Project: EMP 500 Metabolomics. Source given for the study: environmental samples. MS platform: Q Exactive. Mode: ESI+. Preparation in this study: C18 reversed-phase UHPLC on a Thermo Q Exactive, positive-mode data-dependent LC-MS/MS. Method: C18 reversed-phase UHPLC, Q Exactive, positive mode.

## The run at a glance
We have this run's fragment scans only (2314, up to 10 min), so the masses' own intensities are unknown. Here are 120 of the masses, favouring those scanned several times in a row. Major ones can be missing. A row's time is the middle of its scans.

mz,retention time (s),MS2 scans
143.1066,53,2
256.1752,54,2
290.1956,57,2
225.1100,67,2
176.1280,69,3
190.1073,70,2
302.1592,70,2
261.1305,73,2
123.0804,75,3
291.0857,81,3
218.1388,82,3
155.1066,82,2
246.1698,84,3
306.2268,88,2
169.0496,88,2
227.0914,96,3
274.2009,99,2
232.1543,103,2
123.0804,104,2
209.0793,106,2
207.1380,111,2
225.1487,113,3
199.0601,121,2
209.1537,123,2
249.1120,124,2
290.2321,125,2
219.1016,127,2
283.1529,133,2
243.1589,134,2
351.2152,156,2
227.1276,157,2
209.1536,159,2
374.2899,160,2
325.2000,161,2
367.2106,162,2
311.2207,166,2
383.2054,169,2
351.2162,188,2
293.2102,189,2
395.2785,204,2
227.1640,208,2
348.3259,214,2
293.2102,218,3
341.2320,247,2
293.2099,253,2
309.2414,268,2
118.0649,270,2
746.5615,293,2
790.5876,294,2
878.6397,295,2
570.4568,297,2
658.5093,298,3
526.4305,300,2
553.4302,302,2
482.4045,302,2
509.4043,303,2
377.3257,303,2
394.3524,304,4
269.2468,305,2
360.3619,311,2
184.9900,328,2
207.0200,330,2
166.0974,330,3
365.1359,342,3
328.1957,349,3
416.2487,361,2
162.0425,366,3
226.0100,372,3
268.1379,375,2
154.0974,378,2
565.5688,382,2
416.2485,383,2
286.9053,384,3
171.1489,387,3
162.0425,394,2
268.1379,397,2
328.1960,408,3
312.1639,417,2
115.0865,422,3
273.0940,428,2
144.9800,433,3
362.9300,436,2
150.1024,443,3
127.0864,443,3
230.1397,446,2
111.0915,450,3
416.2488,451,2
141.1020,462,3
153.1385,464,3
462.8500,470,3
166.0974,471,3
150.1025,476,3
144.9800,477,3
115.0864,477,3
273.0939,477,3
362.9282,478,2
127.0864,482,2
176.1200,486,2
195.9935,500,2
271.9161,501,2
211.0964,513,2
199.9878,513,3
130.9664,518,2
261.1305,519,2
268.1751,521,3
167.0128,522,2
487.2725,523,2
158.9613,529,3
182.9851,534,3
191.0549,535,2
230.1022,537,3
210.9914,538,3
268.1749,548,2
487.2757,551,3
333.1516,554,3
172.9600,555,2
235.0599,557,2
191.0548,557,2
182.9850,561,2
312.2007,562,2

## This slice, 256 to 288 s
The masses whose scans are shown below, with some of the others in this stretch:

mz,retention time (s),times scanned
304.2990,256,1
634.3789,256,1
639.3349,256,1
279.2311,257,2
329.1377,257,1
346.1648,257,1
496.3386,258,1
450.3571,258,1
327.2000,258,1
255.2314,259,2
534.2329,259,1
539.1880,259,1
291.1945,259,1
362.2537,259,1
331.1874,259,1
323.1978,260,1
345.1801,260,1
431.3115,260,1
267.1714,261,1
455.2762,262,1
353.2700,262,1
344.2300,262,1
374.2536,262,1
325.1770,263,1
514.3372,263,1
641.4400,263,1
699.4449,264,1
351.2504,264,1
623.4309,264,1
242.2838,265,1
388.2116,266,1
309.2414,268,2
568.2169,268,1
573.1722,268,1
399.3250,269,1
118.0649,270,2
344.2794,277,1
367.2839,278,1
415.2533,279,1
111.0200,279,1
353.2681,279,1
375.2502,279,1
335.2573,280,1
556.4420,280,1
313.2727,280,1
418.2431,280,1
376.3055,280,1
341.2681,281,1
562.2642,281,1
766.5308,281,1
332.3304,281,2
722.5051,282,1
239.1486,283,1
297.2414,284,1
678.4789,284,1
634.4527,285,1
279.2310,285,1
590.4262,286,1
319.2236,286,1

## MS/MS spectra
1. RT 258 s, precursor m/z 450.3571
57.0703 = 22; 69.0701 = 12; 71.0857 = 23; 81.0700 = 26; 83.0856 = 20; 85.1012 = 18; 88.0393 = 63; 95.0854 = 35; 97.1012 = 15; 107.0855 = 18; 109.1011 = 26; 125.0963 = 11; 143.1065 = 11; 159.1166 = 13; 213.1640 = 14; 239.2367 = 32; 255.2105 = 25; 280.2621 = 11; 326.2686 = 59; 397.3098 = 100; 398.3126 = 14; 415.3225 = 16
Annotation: Tentative composition C27H48NO4+. This scan alone may not settle the call.
Fragment ions: 415.3225 = C27H43O3+ (H2O + NH3 lost) | 397.3098 = C27H41O2+ (2 H2O + NH3 lost) | 326.2686 = C19H36NO3+ | 280.2621 = C18H34NO+ | 239.2367 = C16H31O+ | 213.1640 = C16H21+ | 159.1166 = C12H15+ | 143.1065 = C8H15O2+ | 125.0963 = C8H13O+ | 109.1011 = C8H13+ | 107.0855 = C8H11+ | 97.1012 = C7H13+ | 95.0854 = C7H11+ | 85.1012 = C6H13+ | 83.0856 = C6H11+ | 81.0700 = C6H9+ | 71.0857 = C5H11+ | 69.0701 = C5H9+ | 57.0703 = C4H9+

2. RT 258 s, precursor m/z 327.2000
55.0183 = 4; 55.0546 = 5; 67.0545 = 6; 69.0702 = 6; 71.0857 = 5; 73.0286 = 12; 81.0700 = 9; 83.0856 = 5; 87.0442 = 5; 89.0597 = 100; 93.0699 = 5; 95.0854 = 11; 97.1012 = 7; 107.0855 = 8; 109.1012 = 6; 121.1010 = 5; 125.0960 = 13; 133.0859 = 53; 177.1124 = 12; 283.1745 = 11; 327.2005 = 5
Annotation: Tentatively heptaethylene glycol, OCCOCCOCCOCCOCCOCCOCCO (C14H30O8, [M+H]+).
Fragment ions: 327.2005 = C14H31O8+ precursor | 283.1745 = C12H27O7+ (C2H4O lost) | 177.1124 = C8H17O4+ | 133.0859 = C6H13O3+ | 125.0960 = C8H13O+ | 121.1010 = C9H13+ | 109.1012 = C8H13+ | 107.0855 = C8H11+ | 97.1012 = C7H13+ | 95.0854 = C7H11+ | 93.0699 = C7H9+ | 89.0597 = C4H9O2+ | 87.0442 = C4H7O2+ | 83.0856 = C6H11+ | 81.0700 = C6H9+ | 73.0286 = C3H5O2+ | 71.0857 = C5H11+ | 69.0702 = C5H9+ | 67.0545 = C5H7+ | 55.0546 = C4H7+ | 55.0183 = C3H3O+
Candidates for C14H30O8 [M+H]+, with the chance of each: 58% heptaethylene glycol, OCCOCCOCCOCCOCCOCCOCCO | 42% not listed

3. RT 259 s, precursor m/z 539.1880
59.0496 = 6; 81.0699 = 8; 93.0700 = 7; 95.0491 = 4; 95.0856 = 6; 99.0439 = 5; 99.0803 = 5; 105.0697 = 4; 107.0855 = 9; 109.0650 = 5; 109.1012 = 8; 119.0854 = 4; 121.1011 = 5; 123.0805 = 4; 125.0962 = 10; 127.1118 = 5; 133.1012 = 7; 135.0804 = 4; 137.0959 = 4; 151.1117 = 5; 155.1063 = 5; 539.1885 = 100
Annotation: Likely formula C27H32O10 ([M+Na]+, ion C27H32NaO10+). This ion alone may not settle the call.
Fragment ions: 539.1885 = C27H32NaO10+ precursor | 155.1063 = C9H15O2+ | 151.1117 = C10H15O+ | 137.0959 = C9H13O+ | 135.0804 = C9H11O+ | 133.1012 = C10H13+ | 127.1118 = C8H15O+ | 125.0962 = C8H13O+ | 123.0805 = C8H11O+ | 121.1011 = C9H13+ | 119.0854 = C9H11+ | 109.1012 = C8H13+ | 109.0650 = C7H9O+ | 107.0855 = C8H11+ | 105.0697 = C8H9+ | 99.0803 = C6H11O+ | 99.0439 = C5H7O2+ | 95.0856 = C7H11+ | 95.0491 = C6H7O+ | 93.0700 = C7H9+ | 81.0699 = C6H9+ | 59.0496 = C3H7O+

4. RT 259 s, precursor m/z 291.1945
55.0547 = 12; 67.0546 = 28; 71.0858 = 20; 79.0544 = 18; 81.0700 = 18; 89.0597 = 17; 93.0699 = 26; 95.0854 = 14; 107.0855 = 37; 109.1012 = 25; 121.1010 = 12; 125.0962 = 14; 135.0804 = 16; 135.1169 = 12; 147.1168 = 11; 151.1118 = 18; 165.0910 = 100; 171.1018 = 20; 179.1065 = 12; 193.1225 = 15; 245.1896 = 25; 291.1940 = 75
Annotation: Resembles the [M+H]+ spectrum of FA 18:4 (m/z 277.2162); the precursor differs by +O -H2. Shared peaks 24, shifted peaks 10. So [M+H]+ of C18H26O3. Treat the relationship as a lead only.
Fragment ions: 291.1940 = C18H27O3+ precursor | 193.1225 = C12H17O2+ (C6H10O lost) | 179.1065 = C11H15O2+ | 165.0910 = C10H13O2+ | 151.1118 = C10H15O+ | 147.1168 = C11H15+ | 135.1169 = C10H15+ | 135.0804 = C9H11O+ | 121.1010 = C9H13+ | 109.1012 = C8H13+ | 107.0855 = C8H11+ | 95.0854 = C7H11+ | 93.0699 = C7H9+ | 81.0700 = C6H9+ | 79.0544 = C6H7+ | 71.0858 = C5H11+ | 67.0546 = C5H7+ | 55.0547 = C4H7+

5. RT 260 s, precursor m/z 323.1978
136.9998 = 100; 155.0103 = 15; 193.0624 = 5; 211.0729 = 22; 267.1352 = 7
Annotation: Likely butyl 3-dibutoxyphosphorylpropanoate, CCCCOC(=O)CCP(=O)(OCCCC)OCCCC (C15H31O5P, [M+H]+).
Fragment ions: 267.1352 = C11H24O5P+ (C4H8 lost) | 211.0729 = C7H16O5P+ | 193.0624 = C7H14O4P+ | 155.0103 = C3H8O5P+ | 136.9998 = C3H6O4P+
Candidates for C15H31O5P [M+H]+, with the chance of each: 73% butyl 3-dibutoxyphosphorylpropanoate, CCCCOC(=O)CCP(=O)(OCCCC)OCCCC | 27% not listed

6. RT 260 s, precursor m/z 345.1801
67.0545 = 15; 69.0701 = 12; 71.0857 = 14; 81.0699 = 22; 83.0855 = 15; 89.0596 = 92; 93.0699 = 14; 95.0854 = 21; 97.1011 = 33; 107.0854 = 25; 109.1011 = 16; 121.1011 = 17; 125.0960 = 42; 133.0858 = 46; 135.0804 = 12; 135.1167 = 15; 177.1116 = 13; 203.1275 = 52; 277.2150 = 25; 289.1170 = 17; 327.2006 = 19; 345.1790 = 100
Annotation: Elutes with scan 5, and the two masses fit one molecule, C15H31O5P, as [M+H]+ there and [M+Na]+ here. From this scan alone: Mass differences fit C4H8 to 289.1170. Fragments with one fitting formula: 135.1167 C10H15+, 121.1011 C9H13+, 109.1011 C8H13+, 107.0854 C8H11+, 97.1011 C7H13+, 95.0854 C7H11+, 93.0699 C7H9+, 89.0596 C4H9O2+, 83.0855 C6H11+, 81.0699 C6H9+, 71.0857 C5H11+, 69.0701 C5H9+, 67.0545 C5H7+. Commonly read as 89.0596 (polyethylene glycol unit), though other structures fit. Candidate ion formulas, none certain: C19H25N2O4+, score 0.43. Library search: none.

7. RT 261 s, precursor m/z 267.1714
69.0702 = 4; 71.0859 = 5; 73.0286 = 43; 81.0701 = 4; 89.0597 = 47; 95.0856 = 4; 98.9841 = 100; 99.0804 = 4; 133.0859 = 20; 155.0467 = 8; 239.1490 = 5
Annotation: Fragments with one fitting formula: 89.0597 C4H9O2+, 73.0286 C3H5O2+, 71.0859 C5H11+. Commonly read as 89.0597 (polyethylene glycol unit), though other structures fit. Candidate ion formulas, none certain: C12H28O4P+, score 0.42. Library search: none.

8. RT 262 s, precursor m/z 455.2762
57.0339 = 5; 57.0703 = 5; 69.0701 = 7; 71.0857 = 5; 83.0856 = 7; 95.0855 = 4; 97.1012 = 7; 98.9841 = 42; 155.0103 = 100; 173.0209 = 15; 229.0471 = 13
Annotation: A weak lead: LPG O-15:1, C21H43O8P, [M+H]+.
Fragment ions: 229.0471 = C6H14O7P+ | 173.0209 = C3H10O6P+ | 155.0103 = C3H8O5P+ | 98.9841 = H4O4P+ | 97.1012 = C7H13+ | 95.0855 = C7H11+ | 83.0856 = C6H11+ | 71.0857 = C5H11+ | 69.0701 = C5H9+ | 57.0703 = C4H9+ | 57.0339 = C3H5O+

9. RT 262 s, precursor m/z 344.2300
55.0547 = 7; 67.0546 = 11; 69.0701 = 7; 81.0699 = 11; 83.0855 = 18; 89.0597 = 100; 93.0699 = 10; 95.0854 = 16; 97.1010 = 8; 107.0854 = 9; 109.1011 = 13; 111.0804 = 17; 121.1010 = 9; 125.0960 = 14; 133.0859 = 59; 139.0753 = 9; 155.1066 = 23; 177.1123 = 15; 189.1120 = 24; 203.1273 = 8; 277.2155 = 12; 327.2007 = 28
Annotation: Fragments with one fitting formula: 121.1010 C9H13+, 109.1011 C8H13+, 107.0854 C8H11+, 97.1010 C7H13+, 95.0854 C7H11+, 93.0699 C7H9+, 89.0597 C4H9O2+, 83.0855 C6H11+, 81.0699 C6H9+, 69.0701 C5H9+, 67.0546 C5H7+, 55.0547 C4H7+. Commonly read as 89.0597 (polyethylene glycol unit), though other structures fit. No confident formula. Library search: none.

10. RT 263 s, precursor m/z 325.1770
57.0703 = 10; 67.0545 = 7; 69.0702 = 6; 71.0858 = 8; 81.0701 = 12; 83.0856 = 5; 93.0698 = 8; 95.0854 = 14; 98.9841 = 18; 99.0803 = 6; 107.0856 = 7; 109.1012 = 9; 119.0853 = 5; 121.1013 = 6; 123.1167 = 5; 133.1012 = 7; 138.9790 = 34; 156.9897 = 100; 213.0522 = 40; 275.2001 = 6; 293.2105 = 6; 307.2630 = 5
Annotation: Reads as metal adduct ion.

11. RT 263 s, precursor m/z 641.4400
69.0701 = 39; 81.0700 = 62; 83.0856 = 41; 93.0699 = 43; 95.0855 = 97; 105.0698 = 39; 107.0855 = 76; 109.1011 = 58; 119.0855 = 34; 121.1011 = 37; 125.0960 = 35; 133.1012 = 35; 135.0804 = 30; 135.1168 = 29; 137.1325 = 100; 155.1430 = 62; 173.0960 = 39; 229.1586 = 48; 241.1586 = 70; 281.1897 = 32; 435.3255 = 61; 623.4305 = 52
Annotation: The ion is C39H61O7+. This scan alone may not settle the call.
Fragment ions: 623.4305 = C39H59O6+ (H2O lost) | 435.3255 = C30H43O2+ | 281.1897 = C20H25O+ | 241.1586 = C17H21O+ | 229.1586 = C16H21O+ | 173.0960 = C12H13O+ | 155.1430 = C10H19O+ | 137.1325 = C10H17+ | 135.1168 = C10H15+ | 135.0804 = C9H11O+ | 133.1012 = C10H13+ | 125.0960 = C8H13O+ | 121.1011 = C9H13+ | 119.0855 = C9H11+ | 109.1011 = C8H13+ | 107.0855 = C8H11+ | 105.0698 = C8H9+ | 95.0855 = C7H11+ | 93.0699 = C7H9+ | 83.0856 = C6H11+ | 81.0700 = C6H9+ | 69.0701 = C5H9+

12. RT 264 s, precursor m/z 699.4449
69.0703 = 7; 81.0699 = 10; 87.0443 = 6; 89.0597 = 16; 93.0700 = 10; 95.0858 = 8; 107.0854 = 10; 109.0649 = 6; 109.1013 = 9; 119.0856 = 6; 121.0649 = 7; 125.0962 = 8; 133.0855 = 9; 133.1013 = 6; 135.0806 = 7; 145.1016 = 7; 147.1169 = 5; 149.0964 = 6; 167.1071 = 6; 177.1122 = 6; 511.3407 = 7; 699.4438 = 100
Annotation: Fragments with one fitting formula: 149.0964 C10H13O+, 147.1169 C11H15+, 145.1016 C11H13+, 135.0806 C9H11O+, 133.1013 C10H13+, 119.0856 C9H11+, 109.1013 C8H13+, 107.0854 C8H11+, 95.0858 C7H11+, 93.0700 C7H9+, 89.0597 C4H9O2+, 87.0443 C4H7O2+, 81.0699 C6H9+, 69.0703 C5H9+. Commonly read as 89.0597 (polyethylene glycol unit), though other structures fit. Candidate ion formulas, none certain: C41H63O9+, score 0.21. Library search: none.

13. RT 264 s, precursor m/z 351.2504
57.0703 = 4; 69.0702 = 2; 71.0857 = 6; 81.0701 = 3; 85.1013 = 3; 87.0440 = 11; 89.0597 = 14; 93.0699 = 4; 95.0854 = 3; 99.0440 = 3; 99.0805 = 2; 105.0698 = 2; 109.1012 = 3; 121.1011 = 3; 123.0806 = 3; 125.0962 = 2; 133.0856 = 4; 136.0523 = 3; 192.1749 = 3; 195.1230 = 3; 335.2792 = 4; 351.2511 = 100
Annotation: Likely formula C21H34O4 ([M+H]+, ion C21H35O4+). This scan alone may not settle the call.
Fragment ions: 351.2511 = C21H35O4+ precursor | 136.0523 = C8H8O2+• | 125.0962 = C8H13O+ | 123.0806 = C8H11O+ | 121.1011 = C9H13+ | 109.1012 = C8H13+ | 105.0698 = C8H9+ | 99.0805 = C6H11O+ | 99.0440 = C5H7O2+ | 95.0854 = C7H11+ | 93.0699 = C7H9+ | 87.0440 = C4H7O2+ | 85.1013 = C6H13+ | 81.0701 = C6H9+ | 71.0857 = C5H11+ | 69.0702 = C5H9+ | 57.0703 = C4H9+

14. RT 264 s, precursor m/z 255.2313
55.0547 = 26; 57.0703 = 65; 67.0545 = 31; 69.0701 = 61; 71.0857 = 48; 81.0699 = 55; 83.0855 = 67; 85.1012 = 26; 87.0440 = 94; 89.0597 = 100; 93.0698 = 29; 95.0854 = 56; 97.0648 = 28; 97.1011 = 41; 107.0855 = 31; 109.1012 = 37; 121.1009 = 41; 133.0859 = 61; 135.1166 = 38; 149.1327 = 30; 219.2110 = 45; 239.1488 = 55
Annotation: Likely formula C16H30O2 ([M+H]+, ion C16H31O2+).
Fragment ions: 219.2110 = C16H27+ (2 H2O lost) | 135.1166 = C10H15+ | 121.1009 = C9H13+ | 109.1012 = C8H13+ | 107.0855 = C8H11+ | 97.1011 = C7H13+ | 97.0648 = C6H9O+ | 95.0854 = C7H11+ | 93.0698 = C7H9+ | 87.0440 = C4H7O2+ | 85.1012 = C6H13+ | 83.0855 = C6H11+ | 81.0699 = C6H9+ | 71.0857 = C5H11+ | 69.0701 = C5H9+ | 67.0545 = C5H7+ | 57.0703 = C4H9+ | 55.0547 = C4H7+

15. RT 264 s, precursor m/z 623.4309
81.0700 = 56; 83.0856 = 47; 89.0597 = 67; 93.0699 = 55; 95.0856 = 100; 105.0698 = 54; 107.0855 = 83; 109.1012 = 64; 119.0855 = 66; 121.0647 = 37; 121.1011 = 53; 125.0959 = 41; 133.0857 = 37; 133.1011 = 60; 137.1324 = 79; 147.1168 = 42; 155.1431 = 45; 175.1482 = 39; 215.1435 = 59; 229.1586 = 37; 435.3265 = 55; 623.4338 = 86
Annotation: Tentative composition C39H59O6+.
Fragment ions: 623.4338 = C39H59O6+ precursor | 435.3265 = C30H43O2+ | 229.1586 = C16H21O+ | 215.1435 = C15H19O+ | 175.1482 = C13H19+ | 155.1431 = C10H19O+ | 147.1168 = C11H15+ | 137.1324 = C10H17+ | 133.1011 = C10H13+ | 125.0959 = C8H13O+ | 121.1011 = C9H13+ | 121.0647 = C8H9O+ | 119.0855 = C9H11+ | 109.1012 = C8H13+ | 107.0855 = C8H11+ | 105.0698 = C8H9+ | 95.0856 = C7H11+ | 93.0699 = C7H9+ | 83.0856 = C6H11+ | 81.0700 = C6H9+

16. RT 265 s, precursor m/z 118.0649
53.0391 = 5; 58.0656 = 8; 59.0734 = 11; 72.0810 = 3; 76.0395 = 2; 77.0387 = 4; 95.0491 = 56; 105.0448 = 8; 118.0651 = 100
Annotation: The ion is C8H8N+.

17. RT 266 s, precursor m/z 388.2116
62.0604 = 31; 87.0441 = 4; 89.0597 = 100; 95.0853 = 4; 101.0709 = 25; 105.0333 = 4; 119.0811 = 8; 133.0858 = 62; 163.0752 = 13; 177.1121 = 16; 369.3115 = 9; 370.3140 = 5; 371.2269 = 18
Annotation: Tentative composition C22H30NO5+.
Fragment ions: 163.0752 = C10H11O2+ | 105.0333 = C7H5O+ | 95.0853 = C7H11+ | 87.0441 = C4H7O2+

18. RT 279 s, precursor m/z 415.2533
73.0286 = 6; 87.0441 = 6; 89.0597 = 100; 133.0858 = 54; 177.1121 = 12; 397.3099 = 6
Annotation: Formula C18H38O10, ion [M+H]+. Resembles Nonaethylene glycol (OCCOCCOCCOCCOCCOCCOCCOCCOCCO) but not peak for peak; possibly an isomer.
Fragment ions: 177.1121 = C8H17O4+ | 133.0858 = C6H13O3+ | 89.0597 = C4H9O2+ | 87.0441 = C4H7O2+

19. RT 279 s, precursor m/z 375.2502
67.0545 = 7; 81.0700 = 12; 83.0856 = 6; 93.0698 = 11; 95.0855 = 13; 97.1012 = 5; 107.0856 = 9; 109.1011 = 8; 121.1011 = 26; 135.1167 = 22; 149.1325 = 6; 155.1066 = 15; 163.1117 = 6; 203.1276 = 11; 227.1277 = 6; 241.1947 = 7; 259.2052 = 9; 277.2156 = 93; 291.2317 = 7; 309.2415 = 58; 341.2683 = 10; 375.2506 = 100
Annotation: Likely formula C23H34O4 ([M+H]+, ion C23H35O4+). This scan alone may not settle the call.
Fragment ions: 375.2506 = C23H35O4+ precursor | 309.2415 = C19H33O3+ (C4H2O lost) | 291.2317 = C19H31O2+ (C4H4O2 lost) | 277.2156 = C18H29O2+ (C5H6O2 lost) | 259.2052 = C18H27O+ | 241.1947 = C18H25+ | 227.1277 = C12H19O4+ | 203.1276 = C10H19O4+ | 163.1117 = C11H15O+ | 155.1066 = C9H15O2+ | 149.1325 = C11H17+ | 135.1167 = C10H15+ | 121.1011 = C9H13+ | 109.1011 = C8H13+ | 107.0856 = C8H11+ | 97.1012 = C7H13+ | 95.0855 = C7H11+ | 93.0698 = C7H9+ | 83.0856 = C6H11+ | 81.0700 = C6H9+ | 67.0545 = C5H7+

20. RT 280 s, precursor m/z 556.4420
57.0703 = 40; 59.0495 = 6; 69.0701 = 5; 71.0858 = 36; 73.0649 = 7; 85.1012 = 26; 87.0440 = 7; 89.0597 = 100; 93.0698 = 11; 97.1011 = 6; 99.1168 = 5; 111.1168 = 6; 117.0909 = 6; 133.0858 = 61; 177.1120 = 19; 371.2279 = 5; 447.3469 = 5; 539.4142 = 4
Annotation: [M+NH4]+ of C28H58O9; probably Octaethylene glycol monododecyl ether, CCCCCCCCCCCCOCCOCCOCCOCCOCCOCCOCCOCCO or a near isomer.
Fragment ions: 539.4142 = C28H59O9+ (NH3 lost) | 371.2279 = C16H35O9+ | 177.1120 = C8H17O4+ | 133.0858 = C6H13O3+ | 117.0909 = C6H13O2+ | 111.1168 = C8H15+ | 99.1168 = C7H15+ | 97.1011 = C7H13+ | 93.0698 = C7H9+ | 89.0597 = C4H9O2+ | 87.0440 = C4H7O2+ | 85.1012 = C6H13+ | 73.0649 = C4H9O+ | 71.0858 = C5H11+ | 69.0701 = C5H9+ | 59.0495 = C3H7O+ | 57.0703 = C4H9+

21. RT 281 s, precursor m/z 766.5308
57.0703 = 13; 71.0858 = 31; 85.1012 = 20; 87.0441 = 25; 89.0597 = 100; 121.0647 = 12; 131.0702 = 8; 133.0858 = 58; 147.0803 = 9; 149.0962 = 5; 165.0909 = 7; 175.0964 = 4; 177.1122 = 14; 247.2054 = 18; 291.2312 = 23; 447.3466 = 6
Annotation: [M+NH4]+ of C39H72O13; a weak lead is CCCCCCCCCc1ccc(OCCOCCOCCOCCOCCOCCOCCOCCOCCOCCOCCOCCO)cc1 or something close to it.
Fragment ions: 291.2312 = C19H31O2+ | 247.2054 = C17H27O+ | 177.1122 = C8H17O4+ | 175.0964 = C8H15O4+ | 165.0909 = C10H13O2+ | 149.0962 = C10H13O+ | 147.0803 = C10H11O+ | 133.0858 = C6H13O3+ | 131.0702 = C6H11O3+ | 121.0647 = C8H9O+ | 89.0597 = C4H9O2+ | 87.0441 = C4H7O2+ | 85.1012 = C6H13+ | 71.0858 = C5H11+ | 57.0703 = C4H9+
Candidates for C39H72O13 [M+NH4]+, with the chance of each: 33% CCCCCCCCCc1ccc(OCCOCCOCCOCCOCCOCCOCCOCCOCCOCCOCCOCCO)cc1 | 4% CCCCCCC(C)(C)c1ccc(OCCOCCOCCOCCOCCOCCOCCOCCOCCOCCOCCOCCO)cc1 | 63% not listed

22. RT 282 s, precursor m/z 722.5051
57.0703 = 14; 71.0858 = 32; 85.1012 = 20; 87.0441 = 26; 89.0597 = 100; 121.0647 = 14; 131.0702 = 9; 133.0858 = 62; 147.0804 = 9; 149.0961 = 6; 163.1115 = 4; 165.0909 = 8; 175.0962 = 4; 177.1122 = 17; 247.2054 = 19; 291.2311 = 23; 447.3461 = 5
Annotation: [M+NH4]+ of C37H68O12; a weak lead is CCCCCCCCCc1ccc(OCCOCCOCCOCCOCCOCCOCCOCCOCCOCCOCCO)cc1 or something close to it.
Fragment ions: 291.2311 = C19H31O2+ | 247.2054 = C17H27O+ | 177.1122 = C8H17O4+ | 175.0962 = C8H15O4+ | 165.0909 = C10H13O2+ | 163.1115 = C11H15O+ | 149.0961 = C10H13O+ | 147.0804 = C10H11O+ | 133.0858 = C6H13O3+ | 131.0702 = C6H11O3+ | 121.0647 = C8H9O+ | 89.0597 = C4H9O2+ | 87.0441 = C4H7O2+ | 85.1012 = C6H13+ | 71.0858 = C5H11+ | 57.0703 = C4H9+
Candidates for C37H68O12 [M+NH4]+, with the chance of each: 37% CCCCCCCCCc1ccc(OCCOCCOCCOCCOCCOCCOCCOCCOCCOCCOCCO)cc1 | 11% CCCCCCC(C)(C)c1ccc(OCCOCCOCCOCCOCCOCCOCCOCCOCCOCCOCCO)cc1 | 6% CCC(C)CCC(CC)c1ccc(OCCOCCOCCOCCOCCOCCOCCOCCOCCOCCOCCO)cc1 | 46% not listed

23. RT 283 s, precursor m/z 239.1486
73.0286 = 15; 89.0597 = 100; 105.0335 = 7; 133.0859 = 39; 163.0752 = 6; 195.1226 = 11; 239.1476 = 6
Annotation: Likely pentaethylene glycol, OCCOCCOCCOCCOCCO (C10H22O6, [M+H]+). Likely class: Organooxygen compounds.
Fragment ions: 239.1476 = C10H23O6+ precursor | 195.1226 = C8H19O5+ (C2H4O lost) | 133.0859 = C6H13O3+ | 105.0335 = C7H5O+ | 89.0597 = C4H9O2+ | 73.0286 = C3H5O2+
Candidates for C10H22O6 [M+H]+, with the chance of each: 87% pentaethylene glycol, OCCOCCOCCOCCOCCO | 13% not listed

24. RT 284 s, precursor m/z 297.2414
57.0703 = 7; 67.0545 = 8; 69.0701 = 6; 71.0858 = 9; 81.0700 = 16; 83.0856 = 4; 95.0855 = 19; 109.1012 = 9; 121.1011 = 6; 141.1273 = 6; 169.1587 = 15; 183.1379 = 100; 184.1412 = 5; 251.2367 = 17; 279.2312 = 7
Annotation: The ion is C18H33O3+.
Fragment ions: 279.2312 = C18H31O2+ (H2O lost) | 251.2367 = C17H31O+ (CH2O2 lost) | 183.1379 = C11H19O2+ | 169.1587 = C11H21O+ | 141.1273 = C9H17O+ | 121.1011 = C9H13+ | 109.1012 = C8H13+ | 95.0855 = C7H11+ | 83.0856 = C6H11+ | 81.0700 = C6H9+ | 71.0858 = C5H11+ | 69.0701 = C5H9+ | 67.0545 = C5H7+ | 57.0703 = C4H9+

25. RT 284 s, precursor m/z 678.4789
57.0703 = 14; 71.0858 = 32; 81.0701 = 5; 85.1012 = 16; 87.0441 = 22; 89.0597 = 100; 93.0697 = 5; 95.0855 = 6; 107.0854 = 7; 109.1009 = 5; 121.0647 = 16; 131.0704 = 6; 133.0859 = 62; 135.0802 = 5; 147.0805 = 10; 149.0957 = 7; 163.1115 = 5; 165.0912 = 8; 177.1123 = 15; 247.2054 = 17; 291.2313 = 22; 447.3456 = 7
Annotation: [M+NH4]+ of C35H64O11; a weak lead is CCCCCCCCCc1ccc(OCCOCCOCCOCCOCCOCCOCCOCCOCCOCCO)cc1 or something close to it.
Fragment ions: 291.2313 = C19H31O2+ | 247.2054 = C17H27O+ | 177.1123 = C8H17O4+ | 165.0912 = C10H13O2+ | 163.1115 = C11H15O+ | 149.0957 = C10H13O+ | 147.0805 = C10H11O+ | 135.0802 = C9H11O+ | 133.0859 = C6H13O3+ | 131.0704 = C6H11O3+ | 121.0647 = C8H9O+ | 109.1009 = C8H13+ | 107.0854 = C8H11+ | 95.0855 = C7H11+ | 93.0697 = C7H9+ | 89.0597 = C4H9O2+ | 87.0441 = C4H7O2+ | 85.1012 = C6H13+ | 81.0701 = C6H9+ | 71.0858 = C5H11+ | 57.0703 = C4H9+
Candidates for C35H64O11 [M+NH4]+, with the chance of each: 17% CCCCCCCCCc1ccc(OCCOCCOCCOCCOCCOCCOCCOCCOCCOCCO)cc1 | 14% CCCCCCC(C)(C)c1ccc(OCCOCCOCCOCCOCCOCCOCCOCCOCCOCCO)cc1 | 6% CC(C)CC(C)CC(C)c1ccc(OCCOCCOCCOCCOCCOCCOCCOCCOCCOCCO)cc1 | 63% not listed

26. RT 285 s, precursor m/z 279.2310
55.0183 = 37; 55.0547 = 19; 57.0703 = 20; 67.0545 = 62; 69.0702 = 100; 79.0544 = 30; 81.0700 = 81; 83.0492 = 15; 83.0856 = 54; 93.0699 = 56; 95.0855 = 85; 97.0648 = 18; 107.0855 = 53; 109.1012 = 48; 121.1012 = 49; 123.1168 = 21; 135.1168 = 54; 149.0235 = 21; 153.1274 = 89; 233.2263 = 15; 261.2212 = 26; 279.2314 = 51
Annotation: The ion is C18H31O2+. Likely class: Fatty Acyls.
Fragment ions: 279.2314 = C18H31O2+ precursor | 261.2212 = C18H29O+ (H2O lost) | 233.2263 = C17H29+ (CH2O2 lost) | 153.1274 = C10H17O+ | 135.1168 = C10H15+ | 123.1168 = C9H15+ | 121.1012 = C9H13+ | 109.1012 = C8H13+ | 107.0855 = C8H11+ | 97.0648 = C6H9O+ | 95.0855 = C7H11+ | 93.0699 = C7H9+ | 83.0856 = C6H11+ | 83.0492 = C5H7O+ | 81.0700 = C6H9+ | 79.0544 = C6H7+ | 69.0702 = C5H9+ | 67.0545 = C5H7+ | 57.0703 = C4H9+ | 55.0547 = C4H7+ | 55.0183 = C3H3O+

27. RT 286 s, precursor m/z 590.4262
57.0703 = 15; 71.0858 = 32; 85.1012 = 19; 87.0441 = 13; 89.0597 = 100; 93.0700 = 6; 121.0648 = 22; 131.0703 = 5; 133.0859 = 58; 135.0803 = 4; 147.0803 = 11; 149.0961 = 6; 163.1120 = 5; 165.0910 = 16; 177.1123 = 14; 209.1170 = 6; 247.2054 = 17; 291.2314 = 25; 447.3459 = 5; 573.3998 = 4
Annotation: [M+NH4]+ of C31H56O9; a weak lead is CCCCCCCCCc1ccc(OCCOCCOCCOCCOCCOCCOCCOCCO)cc1 or something close to it. Likely class: Phenol ethers.
Fragment ions: 573.3998 = C31H57O9+ (NH3 lost) | 447.3459 = C28H47O4+ | 291.2314 = C19H31O2+ | 247.2054 = C17H27O+ | 209.1170 = C12H17O3+ | 165.0910 = C10H13O2+ | 163.1120 = C11H15O+ | 149.0961 = C10H13O+ | 147.0803 = C10H11O+ | 135.0803 = C9H11O+ | 131.0703 = C6H11O3+ | 121.0648 = C8H9O+ | 93.0700 = C7H9+ | 87.0441 = C4H7O2+ | 85.1012 = C6H13+ | 71.0858 = C5H11+ | 57.0703 = C4H9+
Candidates for C31H56O9 [M+NH4]+, with the chance of each: 30% CCCCCCCCCc1ccc(OCCOCCOCCOCCOCCOCCOCCOCCO)cc1 | 20% CCCCCCC(C)(C)c1ccc(OCCOCCOCCOCCOCCOCCOCCOCCO)cc1 | 50% not listed

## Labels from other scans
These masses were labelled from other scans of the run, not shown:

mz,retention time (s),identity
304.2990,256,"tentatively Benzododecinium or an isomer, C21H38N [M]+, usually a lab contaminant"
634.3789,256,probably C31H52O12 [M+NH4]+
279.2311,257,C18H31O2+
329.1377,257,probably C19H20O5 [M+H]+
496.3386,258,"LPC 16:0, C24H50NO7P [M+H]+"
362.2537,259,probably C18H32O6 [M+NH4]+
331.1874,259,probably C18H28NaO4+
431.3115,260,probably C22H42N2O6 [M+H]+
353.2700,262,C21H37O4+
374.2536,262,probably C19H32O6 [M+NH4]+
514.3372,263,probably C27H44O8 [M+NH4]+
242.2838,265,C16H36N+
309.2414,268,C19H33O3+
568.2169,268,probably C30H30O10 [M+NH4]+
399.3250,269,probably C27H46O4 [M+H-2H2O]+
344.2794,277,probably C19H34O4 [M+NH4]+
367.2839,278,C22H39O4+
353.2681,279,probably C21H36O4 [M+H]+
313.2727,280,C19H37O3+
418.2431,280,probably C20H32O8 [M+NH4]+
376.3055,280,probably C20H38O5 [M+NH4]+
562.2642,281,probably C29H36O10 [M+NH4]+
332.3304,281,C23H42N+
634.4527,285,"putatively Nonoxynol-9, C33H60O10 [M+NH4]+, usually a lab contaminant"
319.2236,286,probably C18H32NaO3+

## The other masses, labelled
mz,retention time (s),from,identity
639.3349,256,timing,probably [M+Na]+ of the molecule that gives 634.3789 (C31H52O12)
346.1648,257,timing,probably [M+NH4]+ of the molecule that gives 329.1377 (C19H20O5)
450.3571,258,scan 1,tentatively C27H48NO4+
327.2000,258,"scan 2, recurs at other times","tentatively heptaethylene glycol, C14H30O8 [M+H]+, usually a lab contaminant (perhaps background, or a peak's tail)"
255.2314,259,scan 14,probably C16H30O2 [M+H]+
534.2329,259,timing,probably [M+NH4]+ of the molecule that gives 539.1880 (C27H32O10)
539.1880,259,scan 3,probably C27H32O10 [M+Na]+
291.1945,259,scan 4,probably C18H26O3 [M+H]+
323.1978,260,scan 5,"likely butyl 3-dibutoxyphosphorylpropanoate, C15H31O5P [M+H]+, usually a lab contaminant"
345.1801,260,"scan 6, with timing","probably [M+Na]+ of the molecule that gives 323.1978 (likely butyl 3-dibutoxyphosphorylpropanoate), usually a lab contaminant"
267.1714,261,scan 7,unknown
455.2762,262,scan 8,"tentatively LPG O-15:1, C21H43O8P [M+H]+"
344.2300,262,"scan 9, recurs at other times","unknown (perhaps background, or a peak's tail)"
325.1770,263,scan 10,probably a metal adduct ion
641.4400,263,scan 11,probably C39H61O7+
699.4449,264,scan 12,unknown
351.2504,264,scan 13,probably C21H34O4 [M+H]+
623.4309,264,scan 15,tentatively C39H59O6+
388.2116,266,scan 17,tentatively C22H30NO5+
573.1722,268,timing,probably [M+Na]+ of the molecule that gives 568.2169 (C30H30O10)
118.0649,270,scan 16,probably C8H8N+
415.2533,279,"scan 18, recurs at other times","tentatively Nonaethylene glycol or an isomer, C18H38O10 [M+H]+, usually a lab contaminant (perhaps background, or a peak's tail)"
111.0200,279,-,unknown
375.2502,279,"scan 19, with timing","probably C23H34O4 [M+H]+, though it may just be [M+Na]+ of the molecule that gives 353.2681 (C21H36O4)"
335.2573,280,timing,probably [M+H-H2O]+ of the molecule that gives 353.2681 (C21H36O4)
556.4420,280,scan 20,"likely Octaethylene glycol monododecyl ether or an isomer, C28H58O9 [M+NH4]+, usually a lab contaminant"
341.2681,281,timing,probably [M+H-H2O]+ of the molecule that gives 376.3055 (C20H38O5)
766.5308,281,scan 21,"tentatively CCCCCCCCCc1ccc(OCCOCCOCCOCCOCCOCCOCCOCCOCCOCCOCCOCCO)cc1 or an isomer, C39H72O13 [M+NH4]+, usually a lab contaminant"
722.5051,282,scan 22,"tentatively CCCCCCCCCc1ccc(OCCOCCOCCOCCOCCOCCOCCOCCOCCOCCOCCO)cc1 or an isomer, C37H68O12 [M+NH4]+, usually a lab contaminant"
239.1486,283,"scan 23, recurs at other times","likely pentaethylene glycol, C10H22O6 [M+H]+, usually a lab contaminant (perhaps background, or a peak's tail)"
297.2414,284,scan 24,C18H33O3+
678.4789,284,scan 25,"tentatively CCCCCCCCCc1ccc(OCCOCCOCCOCCOCCOCCOCCOCCOCCOCCO)cc1 or an isomer, C35H64O11 [M+NH4]+, usually a lab contaminant"
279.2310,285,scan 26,C18H31O2+
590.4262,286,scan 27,"tentatively CCCCCCCCCc1ccc(OCCOCCOCCOCCOCCOCCOCCOCCO)cc1 or an isomer, C31H56O9 [M+NH4]+, usually a lab contaminant"

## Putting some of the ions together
- At 256 s, 2 masses probably come from one molecule, C31H52O12: 634.3789 [M+NH4]+ and 639.3349 [M+Na]+.
- At 257 s, 2 masses probably come from one molecule, C19H20O5: 329.1377 [M+H]+ and 346.1648 [M+NH4]+.
- At 259 s, 2 masses probably come from one molecule, C27H32O10: 539.1880 [M+Na]+ and 534.2329 [M+NH4]+.
- At 260 s, 2 masses probably come from one molecule, likely butyl 3-dibutoxyphosphorylpropanoate (C15H31O5P), usually a lab contaminant: 323.1978 [M+H]+ and 345.1801 [M+Na]+.
- At 268 s, 2 masses probably come from one molecule, C30H30O10: 568.2169 [M+NH4]+ and 573.1722 [M+Na]+.
- At 279 s, 2 masses probably come from one molecule, C21H36O4: 353.2681 [M+H]+ and 335.2573 [M+H-H2O]+.
- At 280 s, 2 masses probably come from one molecule, C20H38O5: 376.3055 [M+NH4]+ and 341.2681 [M+H-H2O]+.